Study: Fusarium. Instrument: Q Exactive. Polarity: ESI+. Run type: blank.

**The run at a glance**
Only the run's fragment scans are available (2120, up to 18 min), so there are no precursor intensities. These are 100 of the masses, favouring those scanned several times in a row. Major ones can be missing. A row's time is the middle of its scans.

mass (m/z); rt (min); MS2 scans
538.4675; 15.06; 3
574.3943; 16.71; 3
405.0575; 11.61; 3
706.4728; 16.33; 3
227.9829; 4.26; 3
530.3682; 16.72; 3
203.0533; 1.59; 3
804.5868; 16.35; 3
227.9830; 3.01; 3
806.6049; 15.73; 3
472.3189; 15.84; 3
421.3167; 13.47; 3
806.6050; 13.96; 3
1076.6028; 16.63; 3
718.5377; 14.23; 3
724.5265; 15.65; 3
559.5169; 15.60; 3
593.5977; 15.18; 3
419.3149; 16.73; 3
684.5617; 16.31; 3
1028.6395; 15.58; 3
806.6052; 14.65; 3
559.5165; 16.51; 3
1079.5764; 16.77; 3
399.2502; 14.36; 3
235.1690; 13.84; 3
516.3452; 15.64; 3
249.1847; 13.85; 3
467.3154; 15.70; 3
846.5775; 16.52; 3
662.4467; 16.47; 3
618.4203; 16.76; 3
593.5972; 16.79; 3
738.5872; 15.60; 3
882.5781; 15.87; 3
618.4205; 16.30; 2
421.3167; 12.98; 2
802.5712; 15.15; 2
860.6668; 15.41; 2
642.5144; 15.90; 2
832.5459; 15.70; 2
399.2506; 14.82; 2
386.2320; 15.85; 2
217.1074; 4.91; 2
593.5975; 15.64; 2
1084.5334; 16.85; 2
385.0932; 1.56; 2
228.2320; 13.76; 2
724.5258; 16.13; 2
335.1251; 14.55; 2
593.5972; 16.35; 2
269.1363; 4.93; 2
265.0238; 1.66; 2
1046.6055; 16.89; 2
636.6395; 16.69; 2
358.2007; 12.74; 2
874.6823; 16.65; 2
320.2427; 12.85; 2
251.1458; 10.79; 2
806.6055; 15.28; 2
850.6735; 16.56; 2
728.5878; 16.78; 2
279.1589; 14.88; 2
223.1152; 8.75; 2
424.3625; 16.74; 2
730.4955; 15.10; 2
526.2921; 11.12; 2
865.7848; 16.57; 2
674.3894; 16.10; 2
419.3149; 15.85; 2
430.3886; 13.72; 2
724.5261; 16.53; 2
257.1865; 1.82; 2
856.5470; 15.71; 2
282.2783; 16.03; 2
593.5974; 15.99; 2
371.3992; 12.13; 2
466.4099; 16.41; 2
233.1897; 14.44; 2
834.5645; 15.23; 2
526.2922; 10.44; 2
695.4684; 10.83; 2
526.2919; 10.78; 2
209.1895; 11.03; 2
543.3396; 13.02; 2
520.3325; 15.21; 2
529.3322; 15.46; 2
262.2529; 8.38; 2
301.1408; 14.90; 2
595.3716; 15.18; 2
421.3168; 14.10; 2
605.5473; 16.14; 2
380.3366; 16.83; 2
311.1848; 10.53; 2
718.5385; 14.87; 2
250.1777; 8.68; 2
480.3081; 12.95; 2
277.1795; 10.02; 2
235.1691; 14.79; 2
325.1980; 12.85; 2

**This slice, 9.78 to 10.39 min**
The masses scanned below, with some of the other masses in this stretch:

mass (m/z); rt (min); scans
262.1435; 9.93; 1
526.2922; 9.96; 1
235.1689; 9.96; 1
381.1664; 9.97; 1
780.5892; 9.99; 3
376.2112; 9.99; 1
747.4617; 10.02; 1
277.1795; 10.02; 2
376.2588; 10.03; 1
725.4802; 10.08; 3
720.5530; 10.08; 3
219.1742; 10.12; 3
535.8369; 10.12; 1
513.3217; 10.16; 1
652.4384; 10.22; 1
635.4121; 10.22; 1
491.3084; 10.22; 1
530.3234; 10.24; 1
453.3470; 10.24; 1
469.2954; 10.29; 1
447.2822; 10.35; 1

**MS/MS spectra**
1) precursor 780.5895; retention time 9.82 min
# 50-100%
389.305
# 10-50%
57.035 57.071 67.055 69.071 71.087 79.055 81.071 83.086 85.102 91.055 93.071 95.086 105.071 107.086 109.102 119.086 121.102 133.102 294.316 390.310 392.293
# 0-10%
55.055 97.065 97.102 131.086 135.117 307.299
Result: The ion is C45H83NO7P+. (p = 0.96).
Fragment ions:
55.055 C4H7+
57.035 C3H5O+
57.071 C4H9+
67.055 C5H7+
69.071 C5H9+
71.087 C5H11+
79.055 C6H7+
81.071 C6H9+
83.086 C6H11+
85.102 C6H13+
91.055 C7H7+
93.071 C7H9+
95.086 C7H11+
97.065 C6H9O+
97.102 C7H13+
105.071 C8H9+
107.086 C8H11+
109.102 C8H13+
119.086 C9H11+
121.102 C9H13+
131.086 C10H11+
133.102 C10H13+
135.117 C10H15+
294.316 C20H40N+
389.305 C25H41O3+
392.293 C20H43NO4P+

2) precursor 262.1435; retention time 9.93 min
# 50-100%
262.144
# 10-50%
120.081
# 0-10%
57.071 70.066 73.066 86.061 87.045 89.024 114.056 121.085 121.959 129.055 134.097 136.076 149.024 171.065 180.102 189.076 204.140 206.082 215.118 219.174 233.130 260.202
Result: The ion is C15H20NO3+. (p = 0.94).
Fragment ions:
57.071 C4H9+
70.066 C4H8N+
73.066 C4H9O+
86.061 C4H8NO+
87.045 C4H7O2+
89.024 C3H5O3+
114.056 C5H8NO2+
120.081 C8H10N+
129.055 C6H9O3+
134.097 C9H12N+
136.076 C8H10NO+
149.024 C8H5O3+
180.102 C10H14NO2+ (C5H6O lost)
204.140 C13H18NO+ (C2H2O2 lost)
206.082 C11H12NO3+ (C4H8 lost)
262.144 C15H20NO3+ precursor

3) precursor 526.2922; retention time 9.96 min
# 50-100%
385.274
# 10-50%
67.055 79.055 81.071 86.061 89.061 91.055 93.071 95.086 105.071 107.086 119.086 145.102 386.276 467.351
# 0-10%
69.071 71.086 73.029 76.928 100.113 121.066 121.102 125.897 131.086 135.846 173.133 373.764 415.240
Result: Fragments are those of a lysophosphatidylethanolamine. Mass fits LPE 22:6, C27H44NO7P, as [M+H]+.
Fragment ions:
67.055 C5H7+
69.071 C5H9+
71.086 C5H11+
73.029 C3H5O2+
79.055 C6H7+
81.071 C6H9+
86.061 C4H8NO+
91.055 C7H7+
93.071 C7H9+
95.086 C7H11+
100.113 C6H14N+
105.071 C8H9+
107.086 C8H11+
119.086 C9H11+
121.066 C8H9O+
121.102 C9H13+
131.086 C10H11+
145.102 C11H13+
173.133 C13H17+
385.274 C25H37O3+
415.240 C25H36O3P+

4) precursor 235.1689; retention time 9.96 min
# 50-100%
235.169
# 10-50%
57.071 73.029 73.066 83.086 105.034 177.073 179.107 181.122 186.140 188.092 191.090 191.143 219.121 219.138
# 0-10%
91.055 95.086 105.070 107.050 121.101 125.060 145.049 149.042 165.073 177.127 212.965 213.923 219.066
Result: C15H23O2+; most likely C15H22O2 as [M+H]+. No structure assigned. (p = 0.71).
Fragment ions:
57.071 C4H9+
73.029 C3H5O2+
73.066 C4H9O+
83.086 C6H11+
91.055 C7H7+
95.086 C7H11+
105.034 C7H5O+
105.070 C8H9+
107.050 C7H7O+
121.101 C9H13+
125.060 C7H9O2+
177.127 C12H17O+ (C3H6O lost)
179.107 C11H15O2+ (C4H8 lost)
181.122 C11H17O2+ (C4H6 lost)
186.140 C14H18+•
191.143 C13H19O+ (C2H4O lost)
219.138 C14H19O2+ (CH4 lost)
235.169 C15H23O2+ precursor
Candidates for C15H22O2 [M+H]+, with the chance of each:
3,5-Ditert-butyl-4-hydroxybenzaldehyde, CC(C)(C)c1cc(C=O)cc(C(C)(C)C)c1O (0.13)
3,5-Di-tert-butylsalicylaldehyde, CC(C)(C)c1cc(C=O)c(O)c(C(C)(C)C)c1 (0.12)
none of these (0.75)

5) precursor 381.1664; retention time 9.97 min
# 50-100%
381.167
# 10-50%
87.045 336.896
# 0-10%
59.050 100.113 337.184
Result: Best ion formula, uncertain: C21H26NaO5+. (p = 0.64).
Fragment ions:
59.050 C3H7O+
87.045 C4H7O2+
381.167 C21H26NaO5+ precursor
Candidates for C21H26O5 [M+Na]+, with the chance of each:
Monascin, CC=CC1=CC2=C(CO1)C(=O)C1(C)OC(=O)C(C(=O)CCCCC)C1C2 (0.10)
none of these (0.90)

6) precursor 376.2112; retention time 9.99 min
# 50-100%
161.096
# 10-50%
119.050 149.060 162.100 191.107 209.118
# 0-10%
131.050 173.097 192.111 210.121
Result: Tentatively Bisphenol A (2,3-dihydroxypropyl) glycidyl ether, CC(C)(c1ccc(OCC(O)CO)cc1)c1ccc(OCC2CO2)cc1 (C21H26O5, [M+NH4]+). (p = 0.63). Likely class: Benzene and substituted derivatives.
Fragment ions:
119.050 C8H7O+
131.050 C9H7O+
149.060 C9H9O2+
161.096 C11H13O+
173.097 C12H13O+
191.107 C12H15O2+
209.118 C12H17O3+
Candidates for C21H26O5 [M+NH4]+, with the chance of each:
Bisphenol A (2,3-dihydroxypropyl) glycidyl ether, CC(C)(c1ccc(OCC(O)CO)cc1)c1ccc(OCC2CO2)cc1 (0.63)
none of these (0.37)

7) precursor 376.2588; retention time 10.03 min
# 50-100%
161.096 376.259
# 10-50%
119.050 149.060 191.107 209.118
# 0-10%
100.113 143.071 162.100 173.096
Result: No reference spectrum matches. Tentative formulas, best first: C21H34N3O3+ 0.77. If right, neutral C21H33N3O3, [M+H]+. Assuming C21H34N3O3+: assigned product ions: 209.118 C12H17O3+, 191.107 C12H15O2+, 173.096 C12H13O+, 161.096 C11H13O+, 149.060 C9H9O2+, 143.071 C7H11O3+, 119.050 C8H7O+, 100.113 C6H14N+.

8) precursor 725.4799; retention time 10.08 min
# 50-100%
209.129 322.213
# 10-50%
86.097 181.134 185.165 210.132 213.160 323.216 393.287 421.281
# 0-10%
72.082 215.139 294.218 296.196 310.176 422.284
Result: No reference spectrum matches. No confident formula. Small ions: 86.097 C5H12N+, 72.082 C4H10N+. Commonly read as 86.097 (leucine or isoleucine immonium), though other structures fit.

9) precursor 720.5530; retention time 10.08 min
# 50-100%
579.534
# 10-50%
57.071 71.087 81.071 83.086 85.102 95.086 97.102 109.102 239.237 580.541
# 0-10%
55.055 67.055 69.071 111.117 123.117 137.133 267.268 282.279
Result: Fragments are those of a phosphatidylethanolamine. Mass fits PE 34:0, C39H78NO8P, as [M+H]+.
Fragment ions:
55.055 C4H7+
57.071 C4H9+
67.055 C5H7+
69.071 C5H9+
71.087 C5H11+
81.071 C6H9+
83.086 C6H11+
85.102 C6H13+
95.086 C7H11+
97.102 C7H13+
109.102 C8H13+
111.117 C8H15+
123.117 C9H15+
137.133 C10H17+
239.237 C16H31O+
267.268 C18H35O+
282.279 C18H36NO+
579.534 C37H71O4+

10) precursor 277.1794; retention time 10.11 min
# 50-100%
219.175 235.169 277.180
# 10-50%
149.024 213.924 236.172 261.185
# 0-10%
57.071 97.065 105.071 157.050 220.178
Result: The ion is C17H25O3+. (p = 0.90).
Fragment ions:
57.071 C4H9+
97.065 C6H9O+
105.071 C8H9+
149.024 C8H5O3+
219.175 C15H23O+ (C2H2O2 lost)
235.169 C15H23O2+ (C2H2O lost)
277.180 C17H25O3+ precursor

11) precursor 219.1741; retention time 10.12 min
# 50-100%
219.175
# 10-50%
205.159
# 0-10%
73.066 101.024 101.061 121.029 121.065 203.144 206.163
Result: Best ion formula, uncertain: C15H23O+. (p = 0.83).
Fragment ions:
73.066 C4H9O+
121.065 C8H9O+ (C7H14 lost)
203.144 C14H19O+ (CH4 lost)
205.159 C14H21O+ (CH2 lost)
219.175 C15H23O+ precursor

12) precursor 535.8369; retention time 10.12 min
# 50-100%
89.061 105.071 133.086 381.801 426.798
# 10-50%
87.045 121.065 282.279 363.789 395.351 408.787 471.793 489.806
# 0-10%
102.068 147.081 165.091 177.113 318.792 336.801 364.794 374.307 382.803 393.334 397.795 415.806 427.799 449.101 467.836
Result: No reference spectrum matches. No confident formula. Small ions: 121.065 C8H9O+, 105.071 C8H9+, 89.061 C4H9O2+, 87.045 C4H7O2+. Commonly read as 89.061 (polyethylene glycol unit), though other structures fit.

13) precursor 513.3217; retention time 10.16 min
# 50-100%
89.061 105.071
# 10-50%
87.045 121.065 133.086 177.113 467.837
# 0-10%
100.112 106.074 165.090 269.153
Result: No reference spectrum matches. No confident formula. Small ions: 121.065 C8H9O+, 105.071 C8H9+, 89.061 C4H9O2+, 87.045 C4H7O2+. Commonly read as 89.061 (polyethylene glycol unit), though other structures fit.

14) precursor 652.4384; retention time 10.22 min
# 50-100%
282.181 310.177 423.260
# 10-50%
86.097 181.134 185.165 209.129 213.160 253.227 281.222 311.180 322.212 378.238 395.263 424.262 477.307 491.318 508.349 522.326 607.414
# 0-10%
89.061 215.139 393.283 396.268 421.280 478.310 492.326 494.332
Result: C32H58N7O7+; most likely C32H54N6O7 as [M+NH4]+. No structure assigned. (p = 0.77).
Fragment ions:
86.097 C5H12N+
181.134 C10H17N2O+
185.165 C10H21N2O+
209.129 C11H17N2O2+
213.160 C11H21N2O2+
215.139 C10H19N2O3+
310.177 C15H24N3O4+
393.283 C16H37N6O5+
395.263 C15H35N6O6+
491.318 C30H41N3O3+•
492.326 C30H42N3O3+
494.332 C20H44N7O7+

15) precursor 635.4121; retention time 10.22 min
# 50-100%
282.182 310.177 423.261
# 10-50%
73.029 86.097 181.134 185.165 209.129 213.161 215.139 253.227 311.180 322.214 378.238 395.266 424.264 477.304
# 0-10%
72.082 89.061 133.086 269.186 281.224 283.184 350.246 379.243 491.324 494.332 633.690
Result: Elutes with scan 14, and the two masses fit one molecule, C32H54N6O7, as [M+NH4]+ there and [M+H]+ here. So this ion is probably C32H55N6O7+.
Fragment ions:
72.082 C4H10N+
73.029 C3H5O2+
86.097 C5H12N+
181.134 C10H17N2O+
185.165 C10H21N2O+
209.129 C11H17N2O2+
213.161 C11H21N2O2+
215.139 C10H19N2O3+
269.186 C14H25N2O3+
281.224 C16H29N2O2+
282.182 C14H24N3O3+
310.177 C15H24N3O4+
322.214 C17H28N3O3+
350.246 C19H32N3O3+
395.266 C20H35N4O4+
423.261 C21H35N4O5+
477.304 C20H41N6O7+
491.324 C26H43N4O5+

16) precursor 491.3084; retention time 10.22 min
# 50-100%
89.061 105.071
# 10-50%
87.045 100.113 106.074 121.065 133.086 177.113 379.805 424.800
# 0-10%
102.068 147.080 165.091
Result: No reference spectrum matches. No confident formula. Small ions: 133.086 C6H13O3+, 121.065 C8H9O+, 105.071 C8H9+, 100.113 C6H14N+, 89.061 C4H9O2+, 87.045 C4H7O2+. Commonly read as 133.086 (polyethylene glycol unit), 89.061 (polyethylene glycol unit), though other structures fit.

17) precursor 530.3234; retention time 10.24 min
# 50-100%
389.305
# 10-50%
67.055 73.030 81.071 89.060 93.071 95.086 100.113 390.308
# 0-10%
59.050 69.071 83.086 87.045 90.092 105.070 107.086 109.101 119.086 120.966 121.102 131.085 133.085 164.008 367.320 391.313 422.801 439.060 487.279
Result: [M+H]+ of LPE 22:4, C27H48NO7P (rule-based lipid annotation).
Fragment ions:
59.050 C3H7O+
67.055 C5H7+
69.071 C5H9+
73.030 C3H5O2+
81.071 C6H9+
83.086 C6H11+
87.045 C4H7O2+
90.092 C4H12NO+
93.071 C7H9+
95.086 C7H11+
100.113 C6H14N+
105.070 C8H9+
107.086 C8H11+
109.101 C8H13+
119.086 C9H11+
121.102 C9H13+
389.305 C25H41O3+

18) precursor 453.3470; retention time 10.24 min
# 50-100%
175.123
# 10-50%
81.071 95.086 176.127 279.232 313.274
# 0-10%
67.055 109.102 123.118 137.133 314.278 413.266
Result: Best ion formula, uncertain: C29H45N2O2+. (p = 0.82).
Fragment ions:
67.055 C5H7+
81.071 C6H9+
95.086 C7H11+
109.102 C8H13+
123.118 C9H15+
137.133 C10H17+
175.123 C11H15N2+
279.232 C18H31O2+

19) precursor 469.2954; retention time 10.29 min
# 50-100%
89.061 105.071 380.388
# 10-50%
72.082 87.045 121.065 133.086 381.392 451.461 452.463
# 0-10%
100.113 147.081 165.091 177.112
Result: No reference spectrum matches. No confident formula. Small ions: 133.086 C6H13O3+, 121.065 C8H9O+, 105.071 C8H9+, 89.061 C4H9O2+, 87.045 C4H7O2+, 72.082 C4H10N+. Commonly read as 133.086 (polyethylene glycol unit), 89.061 (polyethylene glycol unit), though other structures fit.

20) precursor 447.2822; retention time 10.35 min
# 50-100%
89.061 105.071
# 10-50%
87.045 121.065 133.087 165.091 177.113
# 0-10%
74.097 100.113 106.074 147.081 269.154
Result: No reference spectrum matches. No confident formula. Small ions: 133.087 C6H13O3+, 121.065 C8H9O+, 105.071 C8H9+, 100.113 C6H14N+, 89.061 C4H9O2+, 87.045 C4H7O2+. Commonly read as 133.087 (polyethylene glycol unit), 89.061 (polyethylene glycol unit), though other structures fit.

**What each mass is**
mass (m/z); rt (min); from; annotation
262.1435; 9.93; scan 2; C15H20NO3+
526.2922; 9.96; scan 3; LPE 22:6, C27H44NO7P [M+H]+
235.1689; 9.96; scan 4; probably C15H22O2 [M+H]+
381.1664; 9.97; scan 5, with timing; probably [M+Na]+ of the molecule that gives 376.2112 (C21H26O5), usually a lab contaminant
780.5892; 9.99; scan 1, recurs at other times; C45H83NO7P+ (perhaps background, or a peak's tail)
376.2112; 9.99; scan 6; tentatively Bisphenol A (2,3-dihydroxypropyl) glycidyl ether, C21H26O5 [M+NH4]+, usually a lab contaminant
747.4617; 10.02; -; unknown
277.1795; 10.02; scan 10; C17H25O3+
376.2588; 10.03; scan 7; unknown
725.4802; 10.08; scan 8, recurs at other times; unknown (perhaps background, or a peak's tail)
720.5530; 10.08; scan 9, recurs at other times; PE 34:0, C39H78NO8P [M+H]+ (perhaps background, or a peak's tail)
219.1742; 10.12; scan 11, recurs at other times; tentatively C15H23O+ (perhaps background, or a peak's tail)
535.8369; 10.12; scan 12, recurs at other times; unknown (perhaps background, or a peak's tail)
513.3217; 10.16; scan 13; unknown
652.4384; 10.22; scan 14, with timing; probably [M+NH4]+ of the molecule that gives 635.4121 (C32H54N6O7)
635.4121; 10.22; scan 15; probably C32H54N6O7 [M+H]+
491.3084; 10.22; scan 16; unknown
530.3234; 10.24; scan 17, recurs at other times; LPE 22:4, C27H48NO7P [M+H]+ (perhaps background, or a peak's tail)
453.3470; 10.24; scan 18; tentatively C29H45N2O2+
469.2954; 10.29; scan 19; unknown
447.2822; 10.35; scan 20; unknown

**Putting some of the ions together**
- At 9.99 min, 2 masses probably come from one molecule, tentatively Bisphenol A (2,3-dihydroxypropyl) glycidyl ether (C21H26O5), usually a lab contaminant: 376.2112 [M+NH4]+ and 381.1664 [M+Na]+.
- At 10.22 min, 2 masses probably come from one molecule, C32H54N6O7: 635.4121 [M+H]+ and 652.4384 [M+NH4]+.